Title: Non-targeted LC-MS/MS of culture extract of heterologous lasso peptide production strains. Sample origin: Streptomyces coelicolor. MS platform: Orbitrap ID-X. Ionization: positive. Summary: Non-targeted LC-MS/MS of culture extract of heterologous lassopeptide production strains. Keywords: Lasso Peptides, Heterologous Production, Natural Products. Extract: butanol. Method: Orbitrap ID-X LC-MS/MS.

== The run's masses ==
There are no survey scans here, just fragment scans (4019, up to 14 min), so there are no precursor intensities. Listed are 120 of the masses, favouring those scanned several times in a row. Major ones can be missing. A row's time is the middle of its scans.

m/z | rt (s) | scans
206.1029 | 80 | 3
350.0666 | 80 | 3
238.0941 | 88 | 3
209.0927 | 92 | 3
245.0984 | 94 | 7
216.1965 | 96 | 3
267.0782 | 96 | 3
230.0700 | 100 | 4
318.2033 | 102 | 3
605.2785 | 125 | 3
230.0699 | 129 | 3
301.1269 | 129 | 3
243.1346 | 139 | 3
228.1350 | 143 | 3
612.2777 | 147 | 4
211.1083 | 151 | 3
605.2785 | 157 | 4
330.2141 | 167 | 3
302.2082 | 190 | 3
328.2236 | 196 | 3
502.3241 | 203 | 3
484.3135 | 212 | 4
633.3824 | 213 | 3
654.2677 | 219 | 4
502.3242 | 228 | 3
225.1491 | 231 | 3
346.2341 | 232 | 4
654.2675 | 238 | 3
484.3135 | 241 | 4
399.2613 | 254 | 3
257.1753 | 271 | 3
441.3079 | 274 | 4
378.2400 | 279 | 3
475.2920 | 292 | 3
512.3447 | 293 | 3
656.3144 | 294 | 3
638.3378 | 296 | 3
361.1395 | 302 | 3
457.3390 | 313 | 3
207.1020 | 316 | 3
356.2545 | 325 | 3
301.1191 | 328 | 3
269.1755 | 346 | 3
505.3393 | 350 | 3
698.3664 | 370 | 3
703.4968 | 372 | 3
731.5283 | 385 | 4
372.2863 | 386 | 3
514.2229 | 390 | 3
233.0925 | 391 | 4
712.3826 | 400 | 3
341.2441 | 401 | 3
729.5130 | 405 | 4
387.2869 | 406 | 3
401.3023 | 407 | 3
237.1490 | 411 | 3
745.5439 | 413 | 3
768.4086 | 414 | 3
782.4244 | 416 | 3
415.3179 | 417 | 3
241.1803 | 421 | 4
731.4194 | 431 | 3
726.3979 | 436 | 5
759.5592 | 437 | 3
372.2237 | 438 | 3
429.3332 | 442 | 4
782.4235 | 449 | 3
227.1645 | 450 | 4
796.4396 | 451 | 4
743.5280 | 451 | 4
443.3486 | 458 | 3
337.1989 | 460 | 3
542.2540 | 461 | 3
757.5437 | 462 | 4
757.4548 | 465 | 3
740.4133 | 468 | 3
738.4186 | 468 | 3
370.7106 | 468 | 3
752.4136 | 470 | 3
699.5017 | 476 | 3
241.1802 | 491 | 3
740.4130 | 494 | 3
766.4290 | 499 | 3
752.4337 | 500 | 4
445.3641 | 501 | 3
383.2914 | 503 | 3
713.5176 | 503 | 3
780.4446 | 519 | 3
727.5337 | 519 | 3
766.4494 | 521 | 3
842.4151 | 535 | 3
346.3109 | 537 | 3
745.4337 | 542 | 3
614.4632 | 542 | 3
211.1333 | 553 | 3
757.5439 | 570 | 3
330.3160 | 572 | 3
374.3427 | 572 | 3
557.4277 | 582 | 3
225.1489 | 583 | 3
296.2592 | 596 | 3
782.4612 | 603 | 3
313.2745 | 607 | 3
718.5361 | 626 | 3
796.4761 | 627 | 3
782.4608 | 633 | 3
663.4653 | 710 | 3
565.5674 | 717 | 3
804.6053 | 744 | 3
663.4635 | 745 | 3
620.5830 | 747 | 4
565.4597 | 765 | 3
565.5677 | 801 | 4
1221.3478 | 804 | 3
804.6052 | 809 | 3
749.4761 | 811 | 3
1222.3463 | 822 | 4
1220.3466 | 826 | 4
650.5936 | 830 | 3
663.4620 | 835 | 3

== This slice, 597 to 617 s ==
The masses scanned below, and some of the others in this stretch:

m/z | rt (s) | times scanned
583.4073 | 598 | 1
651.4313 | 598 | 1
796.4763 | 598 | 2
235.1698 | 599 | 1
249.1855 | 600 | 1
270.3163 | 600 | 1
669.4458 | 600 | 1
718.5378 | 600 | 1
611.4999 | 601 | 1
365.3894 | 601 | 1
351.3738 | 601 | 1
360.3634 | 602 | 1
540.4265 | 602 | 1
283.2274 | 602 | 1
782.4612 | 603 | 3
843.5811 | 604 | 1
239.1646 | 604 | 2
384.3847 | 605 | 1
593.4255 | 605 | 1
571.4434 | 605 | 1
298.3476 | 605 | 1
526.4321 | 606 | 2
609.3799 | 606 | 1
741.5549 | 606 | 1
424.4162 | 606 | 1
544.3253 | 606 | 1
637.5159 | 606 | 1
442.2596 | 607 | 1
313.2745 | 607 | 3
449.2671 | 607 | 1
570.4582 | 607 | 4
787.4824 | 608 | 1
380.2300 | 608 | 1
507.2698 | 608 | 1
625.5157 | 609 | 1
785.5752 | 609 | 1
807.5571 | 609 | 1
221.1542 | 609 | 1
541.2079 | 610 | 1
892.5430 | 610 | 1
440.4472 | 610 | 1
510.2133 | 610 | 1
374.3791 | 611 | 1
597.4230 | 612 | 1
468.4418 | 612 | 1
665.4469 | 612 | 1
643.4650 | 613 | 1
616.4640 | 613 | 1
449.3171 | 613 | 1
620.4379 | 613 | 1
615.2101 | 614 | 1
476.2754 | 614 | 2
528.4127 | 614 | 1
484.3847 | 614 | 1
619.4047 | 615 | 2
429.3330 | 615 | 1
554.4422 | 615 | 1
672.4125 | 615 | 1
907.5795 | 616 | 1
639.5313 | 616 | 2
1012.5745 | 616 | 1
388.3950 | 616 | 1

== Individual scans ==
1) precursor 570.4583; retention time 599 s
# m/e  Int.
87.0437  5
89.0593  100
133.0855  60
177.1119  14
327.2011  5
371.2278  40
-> Likely formula C29H60O9 ([M+NH4]+, ion C29H64NO9+). Confidence 0.96. Class: Organooxygen compounds.
Candidates for C29H60O9 [M+NH4]+, with the chance of each:
- 0.26 CCCCCCCCCCCC(C)OCCOCCOCCOCCOCCOCCOCCOCCO
- 0.14 CCCCCCCCCCCCCOCCOCCOCCOCCOCCOCCOCCOCCO
- 0.04 CCCCCCCCCCC(CC)OCCOCCOCCOCCOCCOCCOCCOCCO (in silico)
- 0.03 CCCCCCC(CCCCCC)OCCOCCOCCOCCOCCOCCOCCOCCO (in silico)
- 0.53 none of these
Peaks:
- m/z 87.0437 C4H7O2+
- m/z 89.0593 C4H9O2+
- m/z 133.0855 C6H13O3+
- m/z 177.1119 C8H17O4+
- m/z 327.2011 C14H31O8+
- m/z 371.2278 C16H35O9+

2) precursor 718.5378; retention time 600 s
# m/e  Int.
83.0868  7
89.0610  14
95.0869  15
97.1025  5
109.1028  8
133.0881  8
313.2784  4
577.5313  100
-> Best ion formula, uncertain: C39H77NO8P+. Confidence 0.89. Class: Glycerophospholipids. This scan alone may not settle the call.
Peaks:
- m/z 577.5313 C34H74O4P+

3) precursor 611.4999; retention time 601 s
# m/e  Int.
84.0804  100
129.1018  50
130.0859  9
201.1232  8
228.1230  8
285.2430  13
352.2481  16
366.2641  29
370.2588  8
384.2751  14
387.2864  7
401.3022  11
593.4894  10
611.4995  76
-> Likely formula C35H66N2O6 ([M+H]+, ion C35H67N2O6+). Confidence 0.78. Class: Carboxylic acids and derivatives.
Peaks:
- m/z 84.0804 C5H10N+
- m/z 129.1018 C6H13N2O+
- m/z 130.0859 C6H12NO2+
- m/z 201.1232 C9H17N2O3+
- m/z 228.1230 C11H18NO4+
- m/z 285.2430 C17H33O3+
- m/z 352.2481 C20H34NO4+
- m/z 366.2641 C21H36NO4+
- m/z 370.2588 C20H36NO5+
- m/z 384.2751 C21H38NO5+
- m/z 387.2864 C20H39N2O5+
- m/z 401.3022 C21H41N2O5+
- m/z 593.4894 C35H65N2O5+ (loss of H2O)
- m/z 611.4995 C35H67N2O6+ precursor

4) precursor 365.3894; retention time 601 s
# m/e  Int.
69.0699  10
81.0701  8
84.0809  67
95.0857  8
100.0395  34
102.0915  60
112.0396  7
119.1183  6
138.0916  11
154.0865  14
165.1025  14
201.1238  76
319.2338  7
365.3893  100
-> By mass alone: 165.1025 C9H13N2O+, 154.0865 C8H12NO2+, 138.0916 C8H12NO+, 119.1183 C5H15N2O+, 112.0396 C5H6NO2+, 102.0915 C5H12NO+, 100.0395 C4H6NO2+, 95.0857 C7H11+, 84.0809 C5H10N+, 81.0701 C6H9+, 69.0699 C5H9+. Possible markers: 84.0809 (lysine or pipecolate immonium).

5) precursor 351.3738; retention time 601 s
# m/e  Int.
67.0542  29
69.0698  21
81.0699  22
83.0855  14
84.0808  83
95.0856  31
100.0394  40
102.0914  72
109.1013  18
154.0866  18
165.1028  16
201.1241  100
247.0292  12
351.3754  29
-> By mass alone: 109.1013 C8H13+, 102.0914 C5H12NO+, 100.0394 C4H6NO2+, 95.0856 C7H11+, 84.0808 C5H10N+, 83.0855 C6H11+, 81.0699 C6H9+, 69.0698 C5H9+, 67.0542 C5H7+. Possible markers: 84.0808 (lysine or pipecolate immonium).

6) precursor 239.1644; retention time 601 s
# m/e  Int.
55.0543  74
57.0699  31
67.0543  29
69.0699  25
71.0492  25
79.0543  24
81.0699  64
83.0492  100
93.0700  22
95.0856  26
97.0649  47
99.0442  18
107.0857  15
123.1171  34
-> The ion is C14H23O3+. Confidence 1.00.
Peaks:
- m/z 55.0543 C4H7+
- m/z 57.0699 C4H9+
- m/z 67.0543 C5H7+
- m/z 69.0699 C5H9+
- m/z 71.0492 C4H7O+
- m/z 79.0543 C6H7+
- m/z 81.0699 C6H9+
- m/z 83.0492 C5H7O+
- m/z 93.0700 C7H9+
- m/z 95.0856 C7H11+
- m/z 97.0649 C6H9O+
- m/z 99.0442 C5H7O2+
- m/z 107.0857 C8H11+
- m/z 123.1171 C9H15+

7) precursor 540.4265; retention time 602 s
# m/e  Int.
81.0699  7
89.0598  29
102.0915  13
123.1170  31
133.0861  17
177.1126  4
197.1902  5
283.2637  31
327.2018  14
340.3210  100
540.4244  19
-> Likely formula C31H57NO6 ([M+H]+, ion C31H58NO6+). Confidence 0.93. Class: Fatty Acyls.
Candidates for C31H57NO6 [M+H]+, with the chance of each:
- 0.23 CCCCCCCCCCCCCCCC(=O)OCCN1C(C)(C)CC(OC(=O)CCC(=O)O)CC1(C)C (in silico)
- 0.77 none of these
Peaks:
- m/z 81.0699 C6H9+
- m/z 102.0915 C5H12NO+
- m/z 123.1170 C9H15+
- m/z 197.1902 C13H25O+
- m/z 283.2637 C18H35O2+
- m/z 340.3210 C21H42NO2+
- m/z 540.4244 C31H58NO6+ precursor

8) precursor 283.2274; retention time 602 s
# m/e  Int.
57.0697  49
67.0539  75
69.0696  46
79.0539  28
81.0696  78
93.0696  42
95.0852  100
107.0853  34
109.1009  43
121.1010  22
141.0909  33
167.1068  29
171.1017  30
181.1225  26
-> The ion is C17H31O3+. Confidence 0.99.
Peaks:
- m/z 57.0697 C4H9+
- m/z 67.0539 C5H7+
- m/z 69.0696 C5H9+
- m/z 79.0539 C6H7+
- m/z 81.0696 C6H9+
- m/z 93.0696 C7H9+
- m/z 95.0852 C7H11+
- m/z 107.0853 C8H11+
- m/z 109.1009 C8H13+
- m/z 121.1010 C9H13+
- m/z 141.0909 C8H13O2+
- m/z 167.1068 C10H15O2+
- m/z 171.1017 C9H15O3+
- m/z 181.1225 C11H17O2+

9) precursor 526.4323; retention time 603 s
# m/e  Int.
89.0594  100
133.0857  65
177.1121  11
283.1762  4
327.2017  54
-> Likely formula C27H56O8 ([M+NH4]+, ion C27H60NO8+). Confidence 0.99. Class: Organooxygen compounds.
Candidates for C27H56O8 [M+NH4]+, with the chance of each:
- 0.19 CCCCCCCCCCCCCOCCOCCOCCOCCOCCOCCOCCO
- 0.10 CCCCCCCCCCCC(C)OCCOCCOCCOCCOCCOCCOCCO (in silico)
- 0.71 none of these
Peaks:
- m/z 283.1762 C12H27O7+
- m/z 327.2017 C14H31O8+

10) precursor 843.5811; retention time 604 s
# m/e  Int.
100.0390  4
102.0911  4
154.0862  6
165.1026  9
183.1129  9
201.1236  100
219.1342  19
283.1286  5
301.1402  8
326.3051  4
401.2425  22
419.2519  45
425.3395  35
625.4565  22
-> By mass alone: 165.1026 C9H13N2O+, 154.0862 C8H12NO2+.

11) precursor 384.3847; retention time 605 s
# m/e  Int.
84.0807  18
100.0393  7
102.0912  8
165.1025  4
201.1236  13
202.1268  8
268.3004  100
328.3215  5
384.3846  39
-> Best ion formula, uncertain: C24H50NO2+. Confidence 0.89.
Peaks:
- m/z 84.0807 C5H10N+
- m/z 102.0912 C5H12NO+
- m/z 268.3004 C18H38N+
- m/z 328.3215 C20H42NO2+ (loss of C4H8)
- m/z 384.3846 C24H50NO2+ precursor

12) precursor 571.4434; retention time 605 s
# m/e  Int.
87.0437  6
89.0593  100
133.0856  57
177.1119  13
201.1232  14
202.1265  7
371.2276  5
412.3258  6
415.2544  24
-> By mass alone: 89.0593 C4H9O2+, 87.0437 C4H7O2+. Possible markers: 89.0593 (polyethylene glycol unit).

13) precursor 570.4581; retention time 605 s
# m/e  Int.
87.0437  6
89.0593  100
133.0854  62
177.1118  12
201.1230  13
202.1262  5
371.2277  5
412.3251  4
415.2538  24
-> Likely formula C29H60O9 ([M+NH4]+, ion C29H64NO9+). Confidence 0.94. Class: Organooxygen compounds.
Candidates for C29H60O9 [M+NH4]+, with the chance of each:
- 0.26 CCCCCCCCCCCC(C)OCCOCCOCCOCCOCCOCCOCCOCCO
- 0.14 CCCCCCCCCCCCCOCCOCCOCCOCCOCCOCCOCCOCCO
- 0.04 CCCCCCCCCCC(CC)OCCOCCOCCOCCOCCOCCOCCOCCO (in silico)
- 0.03 CCCCCCC(CCCCCC)OCCOCCOCCOCCOCCOCCOCCOCCO (in silico)
- 0.53 none of these
Peaks:
- m/z 87.0437 C4H7O2+
- m/z 89.0593 C4H9O2+
- m/z 133.0854 C6H13O3+
- m/z 177.1118 C8H17O4+
- m/z 371.2277 C16H35O9+

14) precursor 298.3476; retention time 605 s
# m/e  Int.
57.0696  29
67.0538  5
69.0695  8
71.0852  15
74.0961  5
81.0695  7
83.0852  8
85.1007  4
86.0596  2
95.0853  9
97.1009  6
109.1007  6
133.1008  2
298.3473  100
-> The ion is C20H44N+. Confidence 0.96.
Peaks:
- m/z 57.0696 C4H9+
- m/z 69.0695 C5H9+
- m/z 71.0852 C5H11+
- m/z 74.0961 C4H12N+
- m/z 83.0852 C6H11+
- m/z 85.1007 C6H13+
- m/z 97.1009 C7H13+
- m/z 298.3473 C20H44N+ precursor

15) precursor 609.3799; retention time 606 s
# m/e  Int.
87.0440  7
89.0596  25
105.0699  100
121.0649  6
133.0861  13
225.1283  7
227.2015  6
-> By mass alone: 133.0861 C6H13O3+, 121.0649 C8H9O+, 105.0699 C8H9+, 89.0596 C4H9O2+, 87.0440 C4H7O2+. Possible markers: 89.0596 (polyethylene glycol unit).

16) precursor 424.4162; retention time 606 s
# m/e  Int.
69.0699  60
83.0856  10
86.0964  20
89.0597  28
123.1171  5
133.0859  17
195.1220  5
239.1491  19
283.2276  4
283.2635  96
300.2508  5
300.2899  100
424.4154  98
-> Likely formula C27H53NO2 ([M+H]+, ion C27H54NO2+). Confidence 0.85.
Peaks:
- m/z 69.0699 C5H9+
- m/z 83.0856 C6H11+
- m/z 86.0964 C5H12N+
- m/z 123.1171 C9H15+
- m/z 283.2635 C18H35O2+
- m/z 300.2899 C18H38NO2+
- m/z 424.4154 C27H54NO2+ precursor

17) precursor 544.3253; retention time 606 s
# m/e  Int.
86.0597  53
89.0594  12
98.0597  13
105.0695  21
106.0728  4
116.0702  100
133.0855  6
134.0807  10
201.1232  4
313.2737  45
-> Formula candidates: C24H51NO10P+ 0.72; C29H47NNaO7+ 0.17. The first would be C24H50NO10P as [M+H]+. Under C24H51NO10P+: peaks explained: 313.2737 C19H37O3+, 134.0807 C5H12NO3+, 133.0855 C6H13O3+, 116.0702 C5H10NO2+, 105.0695 C8H9+, 98.0597 C5H8NO+, 89.0594 C4H9O2+, 86.0597 C4H8NO+.

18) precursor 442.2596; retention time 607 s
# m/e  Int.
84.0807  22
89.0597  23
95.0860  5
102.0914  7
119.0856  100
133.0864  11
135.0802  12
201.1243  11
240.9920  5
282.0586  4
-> Best ion formula, uncertain: C26H36NO5+. Confidence 0.53.
Peaks:
- m/z 84.0807 C5H10N+
- m/z 95.0860 C7H11+
- m/z 102.0914 C5H12NO+
- m/z 119.0856 C9H11+
- m/z 135.0802 C9H11O+

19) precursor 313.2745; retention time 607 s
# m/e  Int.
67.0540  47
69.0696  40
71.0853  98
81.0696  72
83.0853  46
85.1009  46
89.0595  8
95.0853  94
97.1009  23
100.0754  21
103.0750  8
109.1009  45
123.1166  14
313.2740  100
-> The ion is C19H37O3+. Confidence 1.00. Class: Glycerolipids.
Peaks:
- m/z 67.0540 C5H7+
- m/z 69.0696 C5H9+
- m/z 71.0853 C5H11+
- m/z 81.0696 C6H9+
- m/z 83.0853 C6H11+
- m/z 85.1009 C6H13+
- m/z 95.0853 C7H11+
- m/z 97.1009 C7H13+
- m/z 103.0750 C5H11O2+
- m/z 109.1009 C8H13+
- m/z 123.1166 C9H15+
- m/z 313.2740 C19H37O3+ precursor

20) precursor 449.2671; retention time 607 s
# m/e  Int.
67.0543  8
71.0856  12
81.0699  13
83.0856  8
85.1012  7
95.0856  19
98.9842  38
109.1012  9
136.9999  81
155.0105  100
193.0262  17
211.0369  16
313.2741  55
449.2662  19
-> Formula candidates: C22H42O7P+ 0.37. By mass alone: 109.1012 C8H13+, 95.0856 C7H11+, 85.1012 C6H13+, 83.0856 C6H11+, 81.0699 C6H9+, 71.0856 C5H11+, 67.0543 C5H7+.

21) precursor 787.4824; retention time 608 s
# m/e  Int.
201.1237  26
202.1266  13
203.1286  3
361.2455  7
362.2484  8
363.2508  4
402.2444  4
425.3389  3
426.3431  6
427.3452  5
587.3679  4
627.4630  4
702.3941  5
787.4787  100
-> Unassigned.

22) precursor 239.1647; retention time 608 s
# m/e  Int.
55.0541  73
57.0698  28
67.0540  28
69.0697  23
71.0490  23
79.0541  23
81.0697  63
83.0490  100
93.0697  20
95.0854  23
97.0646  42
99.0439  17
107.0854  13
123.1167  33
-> The ion is C14H23O3+. Confidence 1.00.
Peaks:
- m/z 55.0541 C4H7+
- m/z 57.0698 C4H9+
- m/z 67.0540 C5H7+
- m/z 69.0697 C5H9+
- m/z 71.0490 C4H7O+
- m/z 79.0541 C6H7+
- m/z 81.0697 C6H9+
- m/z 83.0490 C5H7O+
- m/z 93.0697 C7H9+
- m/z 95.0854 C7H11+
- m/z 97.0646 C6H9O+
- m/z 99.0439 C5H7O2+
- m/z 107.0854 C8H11+
- m/z 123.1167 C9H15+

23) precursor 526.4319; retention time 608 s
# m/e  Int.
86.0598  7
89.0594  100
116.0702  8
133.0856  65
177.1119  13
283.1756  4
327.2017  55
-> Likely formula C27H56O8 ([M+NH4]+, ion C27H60NO8+). Confidence 0.99. Class: Organooxygen compounds.
Candidates for C27H56O8 [M+NH4]+, with the chance of each:
- 0.19 CCCCCCCCCCCCCOCCOCCOCCOCCOCCOCCOCCO
- 0.10 CCCCCCCCCCCC(C)OCCOCCOCCOCCOCCOCCOCCO (in silico)
- 0.71 none of these
Peaks:
- m/z 283.1756 C12H27O7+
- m/z 327.2017 C14H31O8+

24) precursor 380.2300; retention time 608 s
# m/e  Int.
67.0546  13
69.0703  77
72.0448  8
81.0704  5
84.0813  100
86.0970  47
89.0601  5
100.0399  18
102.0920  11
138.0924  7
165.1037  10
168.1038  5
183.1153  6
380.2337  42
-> By mass alone: 102.0920 C5H12NO+, 100.0399 C4H6NO2+, 89.0601 C4H9O2+, 86.0970 C5H12N+, 84.0813 C5H10N+, 81.0704 C6H9+, 72.0448 C3H6NO+, 69.0703 C5H9+, 67.0546 C5H7+. Possible markers: 86.0970 (leucine or isoleucine immonium), 84.0813 (lysine or pipecolate immonium).

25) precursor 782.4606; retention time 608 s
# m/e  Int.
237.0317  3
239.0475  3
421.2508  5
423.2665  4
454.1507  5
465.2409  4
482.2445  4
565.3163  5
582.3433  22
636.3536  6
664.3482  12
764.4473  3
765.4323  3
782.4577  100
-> Neutral losses: NH3 to 765.4323, H2O to 764.4473.

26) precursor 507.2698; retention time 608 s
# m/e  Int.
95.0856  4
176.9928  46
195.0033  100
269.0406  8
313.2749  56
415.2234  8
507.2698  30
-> [M+Na]+ of LPG 16:0, C22H45O9P. Confidence 0.93.
Peaks:
- m/z 95.0856 C7H11+
- m/z 176.9928 C3H7NaO5P+
- m/z 195.0033 C3H9NaO6P+
- m/z 269.0406 C6H15NaO8P+
- m/z 313.2749 C19H37O3+
- m/z 507.2698 C22H45NaO9P+ precursor

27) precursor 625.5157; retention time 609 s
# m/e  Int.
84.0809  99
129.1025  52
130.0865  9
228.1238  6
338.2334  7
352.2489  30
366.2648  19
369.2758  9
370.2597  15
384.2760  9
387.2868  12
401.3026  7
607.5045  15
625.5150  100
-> Likely formula C36H68N2O6 ([M+H]+, ion C36H69N2O6+). Confidence 0.81.
Peaks:
- m/z 84.0809 C5H10N+
- m/z 129.1025 C6H13N2O+
- m/z 130.0865 C6H12NO2+
- m/z 228.1238 C11H18NO4+
- m/z 338.2334 C19H32NO4+
- m/z 352.2489 C20H34NO4+
- m/z 366.2648 C21H36NO4+
- m/z 369.2758 C20H37N2O4+
- m/z 370.2597 C20H36NO5+
- m/z 384.2760 C21H38NO5+
- m/z 387.2868 C20H39N2O5+
- m/z 401.3026 C21H41N2O5+
- m/z 607.5045 C36H67N2O5+ (loss of H2O)
- m/z 625.5150 C36H69N2O6+ precursor

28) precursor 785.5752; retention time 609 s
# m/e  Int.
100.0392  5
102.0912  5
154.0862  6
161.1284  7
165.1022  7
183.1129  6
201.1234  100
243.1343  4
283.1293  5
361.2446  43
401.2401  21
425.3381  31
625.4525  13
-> By mass alone: 165.1022 C9H13N2O+, 161.1284 C7H17N2O2+, 154.0862 C8H12NO2+, 102.0912 C5H12NO+.

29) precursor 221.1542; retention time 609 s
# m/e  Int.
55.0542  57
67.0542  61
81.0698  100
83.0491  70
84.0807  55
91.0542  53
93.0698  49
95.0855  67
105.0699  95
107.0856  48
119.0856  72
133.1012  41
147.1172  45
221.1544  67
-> By mass alone: 147.1172 C11H15+, 133.1012 C10H13+, 119.0856 C9H11+, 107.0856 C8H11+, 105.0699 C8H9+, 95.0855 C7H11+, 93.0698 C7H9+, 91.0542 C7H7+, 84.0807 C5H10N+, 83.0491 C5H7O+, 81.0698 C6H9+, 67.0542 C5H7+, 55.0542 C4H7+. Possible markers: 91.0542 (benzyl or tropylium), 84.0807 (lysine or pipecolate immonium).

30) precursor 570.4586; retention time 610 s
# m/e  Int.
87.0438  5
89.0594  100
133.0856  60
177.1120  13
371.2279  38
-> Likely formula C29H60O9 ([M+NH4]+, ion C29H64NO9+). Confidence 0.96. Class: Organooxygen compounds.
Candidates for C29H60O9 [M+NH4]+, with the chance of each:
- 0.26 CCCCCCCCCCCC(C)OCCOCCOCCOCCOCCOCCOCCOCCO
- 0.14 CCCCCCCCCCCCCOCCOCCOCCOCCOCCOCCOCCOCCO
- 0.04 CCCCCCCCCCC(CC)OCCOCCOCCOCCOCCOCCOCCOCCO (in silico)
- 0.03 CCCCCCC(CCCCCC)OCCOCCOCCOCCOCCOCCOCCOCCO (in silico)
- 0.53 none of these
Peaks:
- m/z 87.0438 C4H7O2+
- m/z 89.0594 C4H9O2+
- m/z 133.0856 C6H13O3+
- m/z 177.1120 C8H17O4+
- m/z 371.2279 C16H35O9+

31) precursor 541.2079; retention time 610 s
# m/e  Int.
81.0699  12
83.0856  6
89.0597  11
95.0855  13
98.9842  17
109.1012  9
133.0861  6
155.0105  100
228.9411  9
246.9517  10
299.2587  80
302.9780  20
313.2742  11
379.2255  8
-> By mass alone: 133.0861 C6H13O3+, 109.1012 C8H13+, 95.0855 C7H11+, 89.0597 C4H9O2+, 83.0856 C6H11+, 81.0699 C6H9+.

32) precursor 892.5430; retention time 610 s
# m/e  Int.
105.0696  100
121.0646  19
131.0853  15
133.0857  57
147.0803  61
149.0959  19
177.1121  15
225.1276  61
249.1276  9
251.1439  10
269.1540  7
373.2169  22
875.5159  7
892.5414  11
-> Best ion formula, uncertain: C48H78NO14+. Confidence 0.59.
Candidates for C48H74O14 [M+NH4]+, with the chance of each:
- 0.23 CC(c1ccccc1)c1ccc(OCCOCCOCCOCCOCCOCCOCCOCCOCCOCCOCCOCCOCCO)c(C(C)c2ccccc2)c1
- 0.77 none of these
Peaks:
- m/z 105.0696 C8H9+
- m/z 121.0646 C8H9O+
- m/z 131.0853 C10H11+
- m/z 147.0803 C10H11O+
- m/z 149.0959 C10H13O+
- m/z 225.1276 C16H17O+
- m/z 249.1276 C18H17O+
- m/z 251.1439 C18H19O+
- m/z 269.1540 C18H21O2+
- m/z 373.2169 C26H29O2+
- m/z 875.5159 C48H75O14+ (loss of NH3)
- m/z 892.5414 C48H78NO14+ precursor

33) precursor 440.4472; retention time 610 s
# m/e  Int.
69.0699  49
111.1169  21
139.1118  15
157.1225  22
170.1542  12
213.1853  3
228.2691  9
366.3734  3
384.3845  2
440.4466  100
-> Best ion formula, uncertain: C28H58NO2+. Confidence 0.51.
Peaks:
- m/z 69.0699 C5H9+
- m/z 111.1169 C8H15+
- m/z 139.1118 C9H15O+
- m/z 157.1225 C9H17O2+
- m/z 170.1542 C10H20NO+
- m/z 213.1853 C13H25O2+
- m/z 228.2691 C15H34N+
- m/z 366.3734 C24H48NO+ (loss of C4H10O)
- m/z 384.3845 C24H50NO2+ (loss of C4H8)
- m/z 440.4466 C28H58NO2+ precursor

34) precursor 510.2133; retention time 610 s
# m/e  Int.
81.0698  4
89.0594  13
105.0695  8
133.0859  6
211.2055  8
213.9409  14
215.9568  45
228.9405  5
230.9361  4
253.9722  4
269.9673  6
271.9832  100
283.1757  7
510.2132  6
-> By mass alone: 133.0859 C6H13O3+, 105.0695 C8H9+, 89.0594 C4H9O2+.

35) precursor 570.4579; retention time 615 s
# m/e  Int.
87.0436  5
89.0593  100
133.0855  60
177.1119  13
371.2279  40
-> Likely formula C29H60O9 ([M+NH4]+, ion C29H64NO9+). Confidence 0.96. Class: Organooxygen compounds.
Candidates for C29H60O9 [M+NH4]+, with the chance of each:
- 0.26 CCCCCCCCCCCC(C)OCCOCCOCCOCCOCCOCCOCCOCCO
- 0.14 CCCCCCCCCCCCCOCCOCCOCCOCCOCCOCCOCCOCCO
- 0.04 CCCCCCCCCCC(CC)OCCOCCOCCOCCOCCOCCOCCOCCO (in silico)
- 0.03 CCCCCCC(CCCCCC)OCCOCCOCCOCCOCCOCCOCCOCCO (in silico)
- 0.53 none of these
Peaks:
- m/z 87.0436 C4H7O2+
- m/z 89.0593 C4H9O2+
- m/z 133.0855 C6H13O3+
- m/z 177.1119 C8H17O4+
- m/z 371.2279 C16H35O9+

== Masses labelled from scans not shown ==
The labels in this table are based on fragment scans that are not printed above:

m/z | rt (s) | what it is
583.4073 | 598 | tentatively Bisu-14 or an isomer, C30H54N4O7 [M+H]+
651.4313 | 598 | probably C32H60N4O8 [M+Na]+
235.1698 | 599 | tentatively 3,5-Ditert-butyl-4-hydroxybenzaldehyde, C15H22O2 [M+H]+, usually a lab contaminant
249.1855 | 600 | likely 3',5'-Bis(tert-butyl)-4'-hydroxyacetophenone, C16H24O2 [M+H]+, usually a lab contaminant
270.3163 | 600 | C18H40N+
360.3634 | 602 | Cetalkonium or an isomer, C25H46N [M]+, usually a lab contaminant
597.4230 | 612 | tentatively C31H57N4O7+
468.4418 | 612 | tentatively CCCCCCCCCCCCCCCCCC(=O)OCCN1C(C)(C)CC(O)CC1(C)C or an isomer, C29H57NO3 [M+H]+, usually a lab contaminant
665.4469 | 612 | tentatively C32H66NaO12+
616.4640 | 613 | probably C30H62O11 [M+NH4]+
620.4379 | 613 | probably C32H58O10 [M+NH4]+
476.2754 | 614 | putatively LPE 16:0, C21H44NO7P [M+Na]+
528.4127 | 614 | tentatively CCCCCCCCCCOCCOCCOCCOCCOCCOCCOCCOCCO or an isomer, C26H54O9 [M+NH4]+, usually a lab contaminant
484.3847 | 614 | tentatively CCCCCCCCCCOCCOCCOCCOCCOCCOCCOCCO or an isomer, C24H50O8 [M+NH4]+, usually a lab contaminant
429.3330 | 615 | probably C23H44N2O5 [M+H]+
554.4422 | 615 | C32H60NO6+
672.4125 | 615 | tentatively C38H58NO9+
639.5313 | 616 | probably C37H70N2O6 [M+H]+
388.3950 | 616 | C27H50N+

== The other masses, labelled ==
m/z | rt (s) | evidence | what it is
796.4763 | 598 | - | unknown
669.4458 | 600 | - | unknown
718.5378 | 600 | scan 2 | tentatively C39H77NO8P+
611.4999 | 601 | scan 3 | probably C35H66N2O6 [M+H]+
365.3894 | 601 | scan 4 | unknown
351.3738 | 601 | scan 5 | unknown
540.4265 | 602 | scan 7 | probably C31H57NO6 [M+H]+
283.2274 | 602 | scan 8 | C17H31O3+
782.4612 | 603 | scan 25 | unknown
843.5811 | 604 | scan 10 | unknown
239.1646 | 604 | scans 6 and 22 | C14H23O3+
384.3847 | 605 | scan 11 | tentatively C24H50NO2+
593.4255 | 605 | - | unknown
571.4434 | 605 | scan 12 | unknown
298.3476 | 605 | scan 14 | C20H44N+
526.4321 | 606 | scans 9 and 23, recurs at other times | probably C27H56O8 [M+NH4]+ (perhaps background, or a peak's tail)
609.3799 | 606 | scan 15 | unknown
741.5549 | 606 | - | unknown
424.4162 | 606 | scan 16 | probably C27H53NO2 [M+H]+
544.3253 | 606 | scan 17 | unknown
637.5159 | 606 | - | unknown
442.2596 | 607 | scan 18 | tentatively C26H36NO5+
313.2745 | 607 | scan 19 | C19H37O3+
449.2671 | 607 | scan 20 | unknown
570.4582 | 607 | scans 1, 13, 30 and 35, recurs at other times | probably C29H60O9 [M+NH4]+ (perhaps background, or a peak's tail)
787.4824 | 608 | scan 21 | unknown
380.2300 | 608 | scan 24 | unknown
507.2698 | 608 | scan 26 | LPG 16:0, C22H45O9P [M+Na]+
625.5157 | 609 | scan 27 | probably C36H68N2O6 [M+H]+
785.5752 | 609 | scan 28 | unknown
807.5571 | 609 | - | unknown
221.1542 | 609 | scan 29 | unknown
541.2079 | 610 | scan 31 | unknown
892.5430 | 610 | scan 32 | tentatively C48H78NO14+
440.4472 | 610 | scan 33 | tentatively C28H58NO2+
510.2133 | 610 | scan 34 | unknown
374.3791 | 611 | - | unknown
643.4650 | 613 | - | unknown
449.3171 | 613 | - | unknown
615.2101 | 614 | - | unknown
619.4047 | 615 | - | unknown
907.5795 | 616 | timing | probably [2M+H]+ of the molecule that gives 476.2754 (putatively LPE 16:0)
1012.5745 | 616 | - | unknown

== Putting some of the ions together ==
- At 614 s, 2 masses probably come from one molecule, putatively LPE 16:0 (C21H44NO7P): 476.2754 [M+Na]+ and 907.5795 [2M+H]+.